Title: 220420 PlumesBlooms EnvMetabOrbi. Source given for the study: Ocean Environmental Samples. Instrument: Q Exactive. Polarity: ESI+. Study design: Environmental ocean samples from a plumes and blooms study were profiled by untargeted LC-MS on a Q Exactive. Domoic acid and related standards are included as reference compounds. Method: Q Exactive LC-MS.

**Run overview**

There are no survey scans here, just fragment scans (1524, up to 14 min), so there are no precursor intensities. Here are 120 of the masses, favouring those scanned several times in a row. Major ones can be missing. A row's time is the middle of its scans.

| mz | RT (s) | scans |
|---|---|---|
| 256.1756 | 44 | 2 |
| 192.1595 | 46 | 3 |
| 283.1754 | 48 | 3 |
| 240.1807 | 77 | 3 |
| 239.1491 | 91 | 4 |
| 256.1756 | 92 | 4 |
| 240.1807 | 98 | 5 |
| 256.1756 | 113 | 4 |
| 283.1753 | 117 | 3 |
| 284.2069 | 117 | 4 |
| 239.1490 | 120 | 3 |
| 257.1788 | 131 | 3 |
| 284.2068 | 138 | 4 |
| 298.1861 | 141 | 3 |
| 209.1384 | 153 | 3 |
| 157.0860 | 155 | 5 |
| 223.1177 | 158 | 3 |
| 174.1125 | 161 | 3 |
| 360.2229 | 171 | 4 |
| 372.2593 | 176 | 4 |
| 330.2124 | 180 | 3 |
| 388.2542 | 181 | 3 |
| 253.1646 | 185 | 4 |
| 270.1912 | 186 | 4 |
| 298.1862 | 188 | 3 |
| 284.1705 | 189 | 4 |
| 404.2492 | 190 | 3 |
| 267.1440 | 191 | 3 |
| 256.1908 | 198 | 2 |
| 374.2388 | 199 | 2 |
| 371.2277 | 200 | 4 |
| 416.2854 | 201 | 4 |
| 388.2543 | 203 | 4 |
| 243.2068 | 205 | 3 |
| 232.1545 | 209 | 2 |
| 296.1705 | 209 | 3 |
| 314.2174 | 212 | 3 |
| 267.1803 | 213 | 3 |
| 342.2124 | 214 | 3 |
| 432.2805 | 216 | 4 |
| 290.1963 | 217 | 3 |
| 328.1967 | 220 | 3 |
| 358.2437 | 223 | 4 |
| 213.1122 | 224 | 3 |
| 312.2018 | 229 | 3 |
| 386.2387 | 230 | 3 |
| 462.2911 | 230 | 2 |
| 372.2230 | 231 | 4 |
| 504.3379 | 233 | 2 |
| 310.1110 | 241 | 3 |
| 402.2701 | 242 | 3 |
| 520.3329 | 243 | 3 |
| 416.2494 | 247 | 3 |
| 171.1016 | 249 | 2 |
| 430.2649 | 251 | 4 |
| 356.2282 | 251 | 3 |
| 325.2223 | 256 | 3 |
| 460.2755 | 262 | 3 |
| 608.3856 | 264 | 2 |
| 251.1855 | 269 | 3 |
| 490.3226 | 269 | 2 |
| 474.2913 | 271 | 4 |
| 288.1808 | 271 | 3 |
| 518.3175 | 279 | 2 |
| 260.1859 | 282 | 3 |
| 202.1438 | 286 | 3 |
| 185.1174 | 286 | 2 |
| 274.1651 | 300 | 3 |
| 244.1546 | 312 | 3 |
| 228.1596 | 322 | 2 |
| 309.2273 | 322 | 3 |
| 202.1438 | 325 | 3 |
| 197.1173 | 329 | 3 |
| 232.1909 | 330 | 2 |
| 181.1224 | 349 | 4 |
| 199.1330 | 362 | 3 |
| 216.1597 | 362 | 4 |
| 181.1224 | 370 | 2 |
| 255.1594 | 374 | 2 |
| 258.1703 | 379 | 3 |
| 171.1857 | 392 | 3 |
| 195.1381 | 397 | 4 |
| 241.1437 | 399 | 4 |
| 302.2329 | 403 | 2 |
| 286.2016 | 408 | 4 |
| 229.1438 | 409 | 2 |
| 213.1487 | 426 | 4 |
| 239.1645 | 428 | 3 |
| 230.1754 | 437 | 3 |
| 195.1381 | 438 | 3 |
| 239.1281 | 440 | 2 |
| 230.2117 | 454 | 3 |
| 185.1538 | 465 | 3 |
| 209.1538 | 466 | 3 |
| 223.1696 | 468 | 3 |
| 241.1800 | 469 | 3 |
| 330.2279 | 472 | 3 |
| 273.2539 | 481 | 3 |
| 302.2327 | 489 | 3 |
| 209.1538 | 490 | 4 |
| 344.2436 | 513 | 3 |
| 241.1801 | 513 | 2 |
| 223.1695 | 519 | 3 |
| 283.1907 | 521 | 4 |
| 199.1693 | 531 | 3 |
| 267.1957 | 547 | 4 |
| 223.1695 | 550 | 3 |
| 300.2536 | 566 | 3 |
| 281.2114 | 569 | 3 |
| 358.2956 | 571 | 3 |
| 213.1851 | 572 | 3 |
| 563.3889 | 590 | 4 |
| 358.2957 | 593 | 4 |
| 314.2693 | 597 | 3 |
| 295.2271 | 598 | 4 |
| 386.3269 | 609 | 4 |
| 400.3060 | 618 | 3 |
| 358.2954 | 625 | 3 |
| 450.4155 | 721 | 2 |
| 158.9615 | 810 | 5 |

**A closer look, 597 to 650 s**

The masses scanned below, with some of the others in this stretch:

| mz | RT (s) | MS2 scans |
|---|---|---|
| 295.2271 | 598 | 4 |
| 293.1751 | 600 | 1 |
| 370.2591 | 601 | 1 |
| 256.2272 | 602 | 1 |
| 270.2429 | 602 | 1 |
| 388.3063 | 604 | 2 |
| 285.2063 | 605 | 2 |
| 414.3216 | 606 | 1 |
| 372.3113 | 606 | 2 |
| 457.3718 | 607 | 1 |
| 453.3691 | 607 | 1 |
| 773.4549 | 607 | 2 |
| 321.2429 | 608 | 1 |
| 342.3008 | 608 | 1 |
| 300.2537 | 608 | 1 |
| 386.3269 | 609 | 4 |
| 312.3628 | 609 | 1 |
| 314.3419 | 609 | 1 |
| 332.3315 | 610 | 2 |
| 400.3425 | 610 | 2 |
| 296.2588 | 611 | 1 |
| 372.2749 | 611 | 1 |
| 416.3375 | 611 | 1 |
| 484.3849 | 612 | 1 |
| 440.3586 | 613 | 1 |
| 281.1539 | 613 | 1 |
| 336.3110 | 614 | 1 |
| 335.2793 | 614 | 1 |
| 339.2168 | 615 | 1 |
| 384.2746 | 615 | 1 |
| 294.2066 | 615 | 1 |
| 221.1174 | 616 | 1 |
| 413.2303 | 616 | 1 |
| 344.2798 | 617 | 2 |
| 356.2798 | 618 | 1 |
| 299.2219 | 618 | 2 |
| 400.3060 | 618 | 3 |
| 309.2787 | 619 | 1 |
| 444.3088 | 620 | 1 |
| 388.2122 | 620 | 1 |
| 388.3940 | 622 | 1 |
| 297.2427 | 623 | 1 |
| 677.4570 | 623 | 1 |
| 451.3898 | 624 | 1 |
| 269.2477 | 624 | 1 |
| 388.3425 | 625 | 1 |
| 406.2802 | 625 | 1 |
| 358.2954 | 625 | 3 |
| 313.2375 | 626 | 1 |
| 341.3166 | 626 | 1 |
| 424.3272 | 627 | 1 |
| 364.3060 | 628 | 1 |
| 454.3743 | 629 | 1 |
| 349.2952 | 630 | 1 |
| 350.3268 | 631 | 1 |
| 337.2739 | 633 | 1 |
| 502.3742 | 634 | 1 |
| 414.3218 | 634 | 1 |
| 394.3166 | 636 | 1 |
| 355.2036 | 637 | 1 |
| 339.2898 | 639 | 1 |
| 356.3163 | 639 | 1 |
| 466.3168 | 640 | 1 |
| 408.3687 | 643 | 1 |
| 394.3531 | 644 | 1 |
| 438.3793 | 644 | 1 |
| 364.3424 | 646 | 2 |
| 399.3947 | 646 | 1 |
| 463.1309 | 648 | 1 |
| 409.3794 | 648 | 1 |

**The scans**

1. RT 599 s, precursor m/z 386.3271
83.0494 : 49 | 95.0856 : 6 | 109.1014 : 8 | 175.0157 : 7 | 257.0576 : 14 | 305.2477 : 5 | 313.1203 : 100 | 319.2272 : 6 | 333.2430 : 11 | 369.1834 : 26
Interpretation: Ion formula probably C22H44NO4+. Much of the strong signal is not assigned to this ion.

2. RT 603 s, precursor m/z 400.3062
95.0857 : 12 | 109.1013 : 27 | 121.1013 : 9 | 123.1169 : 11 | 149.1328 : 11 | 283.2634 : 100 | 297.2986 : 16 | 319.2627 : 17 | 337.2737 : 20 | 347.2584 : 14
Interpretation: Ion formula C22H42NO5+; adduct and structure open.
Annotated peaks:
- 347.2584 C22H35O3+
- 337.2737 C21H37O3+
- 319.2627 C21H35O2+
- 283.2634 C18H35O2+
- 149.1328 C11H17+
- 123.1169 C9H15+
- 109.1013 C8H13+
- 95.0857 C7H11+

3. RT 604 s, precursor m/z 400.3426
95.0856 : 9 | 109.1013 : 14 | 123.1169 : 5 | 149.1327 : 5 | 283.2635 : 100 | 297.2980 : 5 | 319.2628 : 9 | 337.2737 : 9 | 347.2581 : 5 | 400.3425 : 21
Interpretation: Ion formula probably C23H46NO4+.
Annotated peaks:
- 400.3425 C23H46NO4+ (precursor)
- 337.2737 C21H37O3+
- 319.2628 C21H35O2+
- 283.2635 C18H35O2+
- 149.1327 C11H17+
- 123.1169 C9H15+
- 109.1013 C8H13+
- 95.0856 C7H11+

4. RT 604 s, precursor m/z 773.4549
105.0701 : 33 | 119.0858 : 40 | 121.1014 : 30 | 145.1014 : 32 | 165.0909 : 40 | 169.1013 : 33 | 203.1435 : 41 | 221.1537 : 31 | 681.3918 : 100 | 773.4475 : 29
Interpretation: Small ions: 169.1013 C13H13+, 145.1014 C11H13+, 119.0858 C9H11+, 105.0701 C8H9+. No formula scored well. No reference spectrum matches.

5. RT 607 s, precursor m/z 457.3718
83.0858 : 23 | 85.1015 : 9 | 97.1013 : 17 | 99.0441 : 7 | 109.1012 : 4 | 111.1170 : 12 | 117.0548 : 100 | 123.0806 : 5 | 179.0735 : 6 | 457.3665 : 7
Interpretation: Small ions: 117.0548 C5H9O3+, 111.1170 C8H15+, 99.0441 C5H7O2+, 97.1013 C7H13+, 85.1015 C6H13+, 83.0858 C6H11+. Formula candidates: C27H53O3S+, score 0.35. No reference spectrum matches.

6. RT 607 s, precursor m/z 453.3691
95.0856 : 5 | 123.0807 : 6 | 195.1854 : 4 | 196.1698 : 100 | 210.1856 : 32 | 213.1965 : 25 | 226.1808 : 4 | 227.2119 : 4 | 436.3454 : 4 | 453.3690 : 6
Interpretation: Ion formula C26H49N2O4+; adduct and structure open.
Annotated peaks:
- 453.3690 C26H49N2O4+ (precursor)
- 227.2119 C13H27N2O+
- 226.1808 C13H24NO2+
- 213.1965 C12H25N2O+
- 210.1856 C13H24NO+
- 196.1698 C12H22NO+
- 195.1854 C12H23N2+
- 95.0856 C7H11+

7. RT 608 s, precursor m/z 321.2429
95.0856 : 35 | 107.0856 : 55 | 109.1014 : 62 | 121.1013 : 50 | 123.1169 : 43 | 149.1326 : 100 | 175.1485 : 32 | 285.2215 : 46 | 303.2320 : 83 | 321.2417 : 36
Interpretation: Ion formula C20H33O3+; adduct and structure open. Likely class: Prenol lipids.
Annotated peaks:
- 321.2417 C20H33O3+ (precursor)
- 303.2320 C20H31O2+
- 285.2215 C20H29O+
- 175.1485 C13H19+
- 149.1326 C11H17+
- 123.1169 C9H15+
- 109.1014 C8H13+
- 107.0856 C8H11+
- 95.0856 C7H11+

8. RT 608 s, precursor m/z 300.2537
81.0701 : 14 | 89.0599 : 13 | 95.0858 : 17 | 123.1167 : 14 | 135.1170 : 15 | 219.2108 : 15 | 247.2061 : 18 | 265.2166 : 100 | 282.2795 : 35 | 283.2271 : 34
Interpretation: Likely formula C17H30O3 ([M+NH4]+, ion C17H34NO3+).
Annotated peaks:
- 283.2271 C17H31O3+
- 265.2166 C17H29O2+
- 247.2061 C17H27O+
- 219.2108 C16H27+
- 135.1170 C10H15+
- 123.1167 C9H15+
- 95.0858 C7H11+
- 81.0701 C6H9+

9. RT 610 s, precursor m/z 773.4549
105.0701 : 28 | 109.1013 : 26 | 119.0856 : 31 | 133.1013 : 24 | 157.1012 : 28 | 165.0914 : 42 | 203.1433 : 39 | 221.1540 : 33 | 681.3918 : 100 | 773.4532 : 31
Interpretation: Small ions: 165.0914 C10H13O2+, 157.1012 C12H13+, 133.1013 C10H13+, 119.0856 C9H11+, 109.1013 C8H13+, 105.0701 C8H9+. No formula scored well. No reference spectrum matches.

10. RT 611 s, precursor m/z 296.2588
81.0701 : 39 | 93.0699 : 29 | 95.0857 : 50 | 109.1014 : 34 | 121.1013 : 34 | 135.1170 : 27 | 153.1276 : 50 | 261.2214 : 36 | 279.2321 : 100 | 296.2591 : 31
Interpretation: Ion formula C18H34NO2+; adduct and structure open.
Annotated peaks:
- 296.2591 C18H34NO2+ (precursor)
- 279.2321 C18H31O2+
- 261.2214 C18H29O+
- 153.1276 C10H17O+
- 135.1170 C10H15+
- 109.1014 C8H13+
- 95.0857 C7H11+
- 93.0699 C7H9+
- 81.0701 C6H9+

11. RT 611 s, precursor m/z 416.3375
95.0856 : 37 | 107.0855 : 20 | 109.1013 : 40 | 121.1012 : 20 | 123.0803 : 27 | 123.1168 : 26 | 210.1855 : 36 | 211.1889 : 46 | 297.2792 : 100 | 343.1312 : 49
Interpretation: Ion formula probably C23H46NO5+.
Annotated peaks:
- 297.2792 C19H37O2+
- 210.1855 C13H24NO+
- 123.1168 C9H15+
- 109.1013 C8H13+
- 107.0855 C8H11+
- 95.0856 C7H11+

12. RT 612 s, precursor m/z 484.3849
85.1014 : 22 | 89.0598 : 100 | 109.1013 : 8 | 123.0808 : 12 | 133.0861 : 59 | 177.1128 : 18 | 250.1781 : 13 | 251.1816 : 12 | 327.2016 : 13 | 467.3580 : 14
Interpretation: Likely formula C24H50O8 ([M+NH4]+, ion C24H54NO8+).
Annotated peaks:
- 467.3580 C24H51O8+
- 327.2016 C14H31O8+
- 177.1128 C8H17O4+
- 133.0861 C6H13O3+
- 109.1013 C8H13+
- 89.0598 C4H9O2+
- 85.1014 C6H13+
Possible structures for C24H50O8 [M+NH4]+ (probability):
- CCCCCCCCCCOCCOCCOCCOCCOCCOCCOCCO (0.50)
- none of these (0.50)

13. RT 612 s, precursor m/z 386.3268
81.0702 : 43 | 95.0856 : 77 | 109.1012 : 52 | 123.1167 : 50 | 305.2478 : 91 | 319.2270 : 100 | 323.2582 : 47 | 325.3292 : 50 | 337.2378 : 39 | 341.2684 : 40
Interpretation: Likely formula C22H40O4 ([M+NH4]+, ion C22H44NO4+).
Annotated peaks:
- 341.2684 C20H37O4+
- 323.2582 C20H35O3+
- 305.2478 C20H33O2+
- 123.1167 C9H15+
- 109.1012 C8H13+
- 95.0856 C7H11+
- 81.0702 C6H9+

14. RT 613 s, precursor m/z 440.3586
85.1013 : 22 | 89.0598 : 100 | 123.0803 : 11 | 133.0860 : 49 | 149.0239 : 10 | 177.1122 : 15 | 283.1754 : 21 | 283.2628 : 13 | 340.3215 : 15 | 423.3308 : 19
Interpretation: Likely formula C22H46O7 ([M+NH4]+, ion C22H50NO7+).
Annotated peaks:
- 423.3308 C22H47O7+
- 340.3215 C21H42NO2+
- 283.1754 C12H27O7+
- 177.1122 C8H17O4+
- 133.0860 C6H13O3+
- 89.0598 C4H9O2+
- 85.1013 C6H13+
Possible structures for C22H46O7 [M+NH4]+ (probability):
- CCCCCCCCCCOCCOCCOCCOCCOCCOCCO (0.44)
- CC(C)CCCCCCCOCCOCCOCCOCCOCCOCCO (0.05)
- none of these (0.51)

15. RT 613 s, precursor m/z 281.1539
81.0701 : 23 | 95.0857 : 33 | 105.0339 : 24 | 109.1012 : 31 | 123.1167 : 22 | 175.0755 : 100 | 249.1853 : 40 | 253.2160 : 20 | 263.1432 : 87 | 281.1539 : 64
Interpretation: Ion formula C19H21O2+; adduct and structure open.
Annotated peaks:
- 281.1539 C19H21O2+ (precursor)
- 263.1432 C19H19O+
- 175.0755 C11H11O2+
- 123.1167 C9H15+
- 109.1012 C8H13+
- 105.0339 C7H5O+
- 95.0857 C7H11+
- 81.0701 C6H9+

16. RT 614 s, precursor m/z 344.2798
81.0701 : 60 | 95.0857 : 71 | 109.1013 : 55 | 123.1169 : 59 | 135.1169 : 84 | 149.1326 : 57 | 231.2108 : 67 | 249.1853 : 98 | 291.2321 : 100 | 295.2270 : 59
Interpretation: Ion formula C19H38NO4+; adduct and structure open.
Annotated peaks:
- 295.2270 C18H31O3+
- 291.2321 C19H31O2+
- 249.1853 C16H25O2+
- 231.2108 C17H27+
- 149.1326 C11H17+
- 135.1169 C10H15+
- 123.1169 C9H15+
- 109.1013 C8H13+
- 95.0857 C7H11+
- 81.0701 C6H9+

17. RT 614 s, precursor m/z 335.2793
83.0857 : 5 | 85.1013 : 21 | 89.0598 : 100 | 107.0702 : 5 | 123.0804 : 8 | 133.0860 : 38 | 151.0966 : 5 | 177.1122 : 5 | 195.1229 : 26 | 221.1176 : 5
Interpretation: Likely formula C18H38O5 ([M+H]+, ion C18H39O5+).
Annotated peaks:
- 195.1229 C8H19O5+
- 151.0966 C6H15O4+
- 107.0702 C4H11O3+
- 85.1013 C6H13+
- 83.0857 C6H11+

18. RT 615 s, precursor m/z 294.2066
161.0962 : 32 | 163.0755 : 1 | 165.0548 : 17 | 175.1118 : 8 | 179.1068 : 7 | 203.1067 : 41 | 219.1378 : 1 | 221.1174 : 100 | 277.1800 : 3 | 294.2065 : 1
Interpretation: Ion formula C17H28NO3+; adduct and structure open.
Annotated peaks:
- 294.2065 C17H28NO3+ (precursor)
- 221.1174 C13H17O3+
- 179.1068 C11H15O2+
- 175.1118 C12H15O+
- 165.0548 C9H9O3+
- 161.0962 C11H13O+

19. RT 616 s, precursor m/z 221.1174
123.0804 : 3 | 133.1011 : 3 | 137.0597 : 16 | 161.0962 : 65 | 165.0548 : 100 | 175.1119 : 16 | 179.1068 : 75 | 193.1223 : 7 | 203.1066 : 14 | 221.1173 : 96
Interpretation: Ion formula C13H17O3+; adduct and structure open.
Annotated peaks:
- 221.1173 C13H17O3+ (precursor)
- 203.1066 C13H15O2+
- 193.1223 C12H17O2+
- 179.1068 C11H15O2+
- 175.1119 C12H15O+
- 165.0548 C9H9O3+
- 161.0962 C11H13O+
- 137.0597 C8H9O2+

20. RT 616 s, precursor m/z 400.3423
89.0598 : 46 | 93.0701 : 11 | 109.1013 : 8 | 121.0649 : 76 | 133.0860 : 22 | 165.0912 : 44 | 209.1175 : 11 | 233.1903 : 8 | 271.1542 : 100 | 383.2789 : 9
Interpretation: Ion formula C23H46NO4+; adduct and structure open.
Annotated peaks:
- 209.1175 C12H17O3+
- 165.0912 C10H13O2+
- 121.0649 C8H9O+
- 109.1013 C8H13+
- 93.0701 C7H9+

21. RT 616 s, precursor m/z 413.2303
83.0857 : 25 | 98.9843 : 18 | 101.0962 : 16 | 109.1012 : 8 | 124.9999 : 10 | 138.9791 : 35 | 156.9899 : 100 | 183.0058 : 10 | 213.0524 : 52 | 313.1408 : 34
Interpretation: Likely formula C18H37O8P ([M+H]+, ion C18H38O8P+).
Annotated peaks:
- 313.1408 C12H26O7P+
- 213.0524 C6H14O6P+
- 183.0058 C4H8O6P+
- 156.9899 C2H6O6P+
- 138.9791 C2H4O5P+
- 124.9999 C2H6O4P+
- 109.1012 C8H13+
- 101.0962 C6H13O+
- 98.9843 H4O4P+
- 83.0857 C6H11+
Possible structures for C18H37O8P [M+H]+ (probability):
- CCCCOCCOP(=O)(OCCOCCCC)OCC(=O)OCCCC (in silico) (0.17)
- none of these (0.83)

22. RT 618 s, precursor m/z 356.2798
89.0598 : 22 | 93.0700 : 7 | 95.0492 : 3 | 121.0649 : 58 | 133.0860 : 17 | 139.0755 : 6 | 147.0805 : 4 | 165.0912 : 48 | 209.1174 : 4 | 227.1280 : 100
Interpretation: Ion formula C20H38NO4+; adduct and structure open. Likely class: Benzene and substituted derivatives.
Annotated peaks:
- 227.1280 C12H19O4+
- 165.0912 C10H13O2+
- 139.0755 C8H11O2+
- 121.0649 C8H9O+
- 93.0700 C7H9+

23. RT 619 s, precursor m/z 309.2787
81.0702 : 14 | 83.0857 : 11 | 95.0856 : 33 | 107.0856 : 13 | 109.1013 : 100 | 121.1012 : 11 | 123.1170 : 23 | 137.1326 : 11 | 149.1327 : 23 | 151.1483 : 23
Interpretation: Likely formula C20H36O2 ([M+H]+, ion C20H37O2+).
Annotated peaks:
- 151.1483 C11H19+
- 149.1327 C11H17+
- 137.1326 C10H17+
- 123.1170 C9H15+
- 109.1013 C8H13+
- 107.0856 C8H11+
- 95.0856 C7H11+
- 83.0857 C6H11+
- 81.0702 C6H9+

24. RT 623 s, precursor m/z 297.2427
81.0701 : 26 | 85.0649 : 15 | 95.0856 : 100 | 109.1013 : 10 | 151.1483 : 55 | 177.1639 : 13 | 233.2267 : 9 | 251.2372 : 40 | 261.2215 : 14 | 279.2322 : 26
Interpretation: Ion formula C18H33O3+; adduct and structure open.
Annotated peaks:
- 279.2322 C18H31O2+
- 261.2215 C18H29O+
- 251.2372 C17H31O+
- 233.2267 C17H29+
- 177.1639 C13H21+
- 151.1483 C11H19+
- 109.1013 C8H13+
- 95.0856 C7H11+
- 85.0649 C5H9O+
- 81.0701 C6H9+

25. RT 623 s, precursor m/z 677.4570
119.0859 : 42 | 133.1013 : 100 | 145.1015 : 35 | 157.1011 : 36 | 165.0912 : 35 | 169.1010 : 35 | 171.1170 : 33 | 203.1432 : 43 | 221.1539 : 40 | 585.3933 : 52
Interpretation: Formula candidates: C46H61O4+, score 0.60. If right, neutral C46H60O4, [M+H]+. If C46H61O4+: assigned ions: 585.3933 C39H53O4+, 221.1539 C14H21O2+, 203.1432 C14H19O+, 171.1170 C13H15+, 169.1010 C13H13+, 165.0912 C10H13O2+, 157.1011 C12H13+, 145.1015 C11H13+, 133.1013 C10H13+, 119.0859 C9H11+. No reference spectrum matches.

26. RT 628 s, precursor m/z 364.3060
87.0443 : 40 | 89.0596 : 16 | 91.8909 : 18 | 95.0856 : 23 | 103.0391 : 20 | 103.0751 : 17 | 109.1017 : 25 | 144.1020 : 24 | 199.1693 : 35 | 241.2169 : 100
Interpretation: Ion formula probably C19H42NO5+. This spectrum alone may not be enough to confirm it.
Annotated peaks:
- 199.1693 C12H23O2+
- 109.1017 C8H13+
- 103.0751 C5H11O2+
- 103.0391 C4H7O3+
- 95.0856 C7H11+
- 87.0443 C4H7O2+

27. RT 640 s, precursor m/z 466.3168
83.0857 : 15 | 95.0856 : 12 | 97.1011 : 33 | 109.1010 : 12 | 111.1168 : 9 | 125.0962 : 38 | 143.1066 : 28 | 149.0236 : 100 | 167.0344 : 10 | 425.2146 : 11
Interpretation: Likely formula C26H40O6 ([M+NH4]+, ion C26H44NO6+).
Annotated peaks:
- 167.0344 C8H7O4+
- 149.0236 C8H5O3+
- 143.1066 C8H15O2+
- 125.0962 C8H13O+
- 111.1168 C8H15+
- 109.1010 C8H13+
- 97.1011 C7H13+
- 95.0856 C7H11+
- 83.0857 C6H11+
Possible structures for C26H40O6 [M+NH4]+ (probability):
- 4-(17-carboxyheptadecoxycarbonyl)benzoic acid, O=C(O)CCCCCCCCCCCCCCCCCOC(=O)c1ccc(C(=O)O)cc1 (0.05)
- 2-(17-carboxyheptadecan-7-yloxycarbonyl)benzoic acid, CCCCCCC(CCCCCCCCCCC(=O)O)OC(=O)c1ccccc1C(=O)O (0.05)
- none of these (0.90)

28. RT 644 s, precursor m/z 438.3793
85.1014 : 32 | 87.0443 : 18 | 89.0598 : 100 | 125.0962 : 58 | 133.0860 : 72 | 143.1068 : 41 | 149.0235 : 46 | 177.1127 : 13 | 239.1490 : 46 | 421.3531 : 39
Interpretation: Likely formula C23H48O6 ([M+NH4]+, ion C23H52NO6+).
Annotated peaks:
- 421.3531 C23H49O6+
- 239.1490 C10H23O6+
- 143.1068 C8H15O2+
- 125.0962 C8H13O+
- 87.0443 C4H7O2+
- 85.1014 C6H13+
Possible structures for C23H48O6 [M+NH4]+ (probability):
- 2-[2-[2-[2-(2-tridecoxyethoxy)ethoxy]ethoxy]ethoxy]ethanol, CCCCCCCCCCCCCOCCOCCOCCOCCOCCO (0.37)
- CCCCCCCCC(CCCC)OCCOCCOCCOCCOCCO (0.04)
- none of these (0.59)

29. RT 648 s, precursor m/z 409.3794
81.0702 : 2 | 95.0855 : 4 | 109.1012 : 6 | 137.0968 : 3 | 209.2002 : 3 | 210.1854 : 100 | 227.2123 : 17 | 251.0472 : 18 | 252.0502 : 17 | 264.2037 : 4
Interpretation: Ion formula probably C25H49N2O2+.
Annotated peaks:
- 227.2123 C13H27N2O+
- 210.1854 C13H24NO+
- 109.1012 C8H13+

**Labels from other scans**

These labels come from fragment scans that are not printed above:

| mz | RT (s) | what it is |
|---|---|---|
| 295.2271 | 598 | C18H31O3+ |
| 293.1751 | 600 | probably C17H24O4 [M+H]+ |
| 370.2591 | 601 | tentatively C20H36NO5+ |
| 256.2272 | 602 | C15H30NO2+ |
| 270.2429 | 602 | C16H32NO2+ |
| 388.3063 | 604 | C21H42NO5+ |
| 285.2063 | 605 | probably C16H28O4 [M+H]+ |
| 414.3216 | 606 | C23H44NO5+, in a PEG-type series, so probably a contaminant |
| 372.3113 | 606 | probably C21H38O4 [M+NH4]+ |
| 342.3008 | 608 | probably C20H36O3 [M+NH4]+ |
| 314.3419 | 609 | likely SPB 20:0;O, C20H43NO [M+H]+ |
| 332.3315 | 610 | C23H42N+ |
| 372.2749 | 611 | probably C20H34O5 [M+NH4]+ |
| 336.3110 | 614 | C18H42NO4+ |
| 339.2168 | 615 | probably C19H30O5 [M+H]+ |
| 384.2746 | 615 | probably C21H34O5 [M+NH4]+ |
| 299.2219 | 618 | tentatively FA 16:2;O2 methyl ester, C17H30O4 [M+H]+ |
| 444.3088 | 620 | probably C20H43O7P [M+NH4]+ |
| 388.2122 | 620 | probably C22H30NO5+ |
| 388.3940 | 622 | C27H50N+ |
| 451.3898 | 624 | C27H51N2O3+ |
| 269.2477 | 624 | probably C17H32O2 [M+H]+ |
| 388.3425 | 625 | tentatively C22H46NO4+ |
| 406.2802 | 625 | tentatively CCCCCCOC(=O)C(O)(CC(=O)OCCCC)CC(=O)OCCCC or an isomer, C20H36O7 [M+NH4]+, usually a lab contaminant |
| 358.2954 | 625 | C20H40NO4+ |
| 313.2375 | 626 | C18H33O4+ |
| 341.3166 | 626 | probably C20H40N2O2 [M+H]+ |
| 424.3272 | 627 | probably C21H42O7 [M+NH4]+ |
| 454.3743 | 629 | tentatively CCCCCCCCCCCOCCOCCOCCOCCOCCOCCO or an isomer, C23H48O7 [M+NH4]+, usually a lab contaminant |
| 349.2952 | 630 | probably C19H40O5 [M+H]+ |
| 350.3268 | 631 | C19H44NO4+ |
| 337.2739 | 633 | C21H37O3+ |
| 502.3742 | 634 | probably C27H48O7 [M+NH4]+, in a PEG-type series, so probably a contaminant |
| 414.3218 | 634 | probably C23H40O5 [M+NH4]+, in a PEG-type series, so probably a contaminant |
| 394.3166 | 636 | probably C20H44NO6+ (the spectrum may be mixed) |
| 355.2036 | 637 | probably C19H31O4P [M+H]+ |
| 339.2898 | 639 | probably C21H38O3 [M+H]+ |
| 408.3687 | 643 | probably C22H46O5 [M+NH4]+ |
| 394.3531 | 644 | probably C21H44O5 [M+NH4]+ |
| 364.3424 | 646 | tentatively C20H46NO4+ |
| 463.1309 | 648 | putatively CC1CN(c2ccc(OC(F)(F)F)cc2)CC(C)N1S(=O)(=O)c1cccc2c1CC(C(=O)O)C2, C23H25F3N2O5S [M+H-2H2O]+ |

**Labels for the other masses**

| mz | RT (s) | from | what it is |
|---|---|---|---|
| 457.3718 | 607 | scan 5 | unknown |
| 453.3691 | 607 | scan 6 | C26H49N2O4+ |
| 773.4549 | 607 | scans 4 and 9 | unknown |
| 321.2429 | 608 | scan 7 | C20H33O3+ |
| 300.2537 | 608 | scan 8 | probably C17H30O3 [M+NH4]+ |
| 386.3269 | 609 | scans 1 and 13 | probably C22H40O4 [M+NH4]+ |
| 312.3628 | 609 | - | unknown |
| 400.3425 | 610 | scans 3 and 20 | tentatively C23H46NO4+ |
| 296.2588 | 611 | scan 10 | C18H34NO2+ |
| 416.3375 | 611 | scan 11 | tentatively C23H46NO5+ |
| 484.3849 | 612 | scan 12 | probably C24H50O8 [M+NH4]+ |
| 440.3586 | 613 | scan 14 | probably C22H46O7 [M+NH4]+ |
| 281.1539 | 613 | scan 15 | C19H21O2+ |
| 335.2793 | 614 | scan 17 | probably C18H38O5 [M+H]+ |
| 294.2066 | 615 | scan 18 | C17H28NO3+ |
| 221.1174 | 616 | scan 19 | C13H17O3+ |
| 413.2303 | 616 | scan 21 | probably C18H37O8P [M+H]+ |
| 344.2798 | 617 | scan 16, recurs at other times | C19H38NO4+ (perhaps background, or a peak's tail) |
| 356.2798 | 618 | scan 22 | C20H38NO4+ |
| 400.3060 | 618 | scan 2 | C22H42NO5+ |
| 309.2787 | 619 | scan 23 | probably C20H36O2 [M+H]+ |
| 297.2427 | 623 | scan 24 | C18H33O3+ |
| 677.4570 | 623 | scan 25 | unknown |
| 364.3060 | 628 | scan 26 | tentatively C19H42NO5+ |
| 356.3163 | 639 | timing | probably [M+NH4]+ of the molecule that gives 339.2898 (C21H38O3) |
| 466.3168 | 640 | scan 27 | probably C26H40O6 [M+NH4]+ |
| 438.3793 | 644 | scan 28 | probably C23H48O6 [M+NH4]+ |
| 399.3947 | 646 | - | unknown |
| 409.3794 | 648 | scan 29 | tentatively C25H49N2O2+ |

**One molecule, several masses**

- At 639 s, 2 masses probably come from one molecule, C21H38O3: 339.2898 [M+H]+ and 356.3163 [M+NH4]+.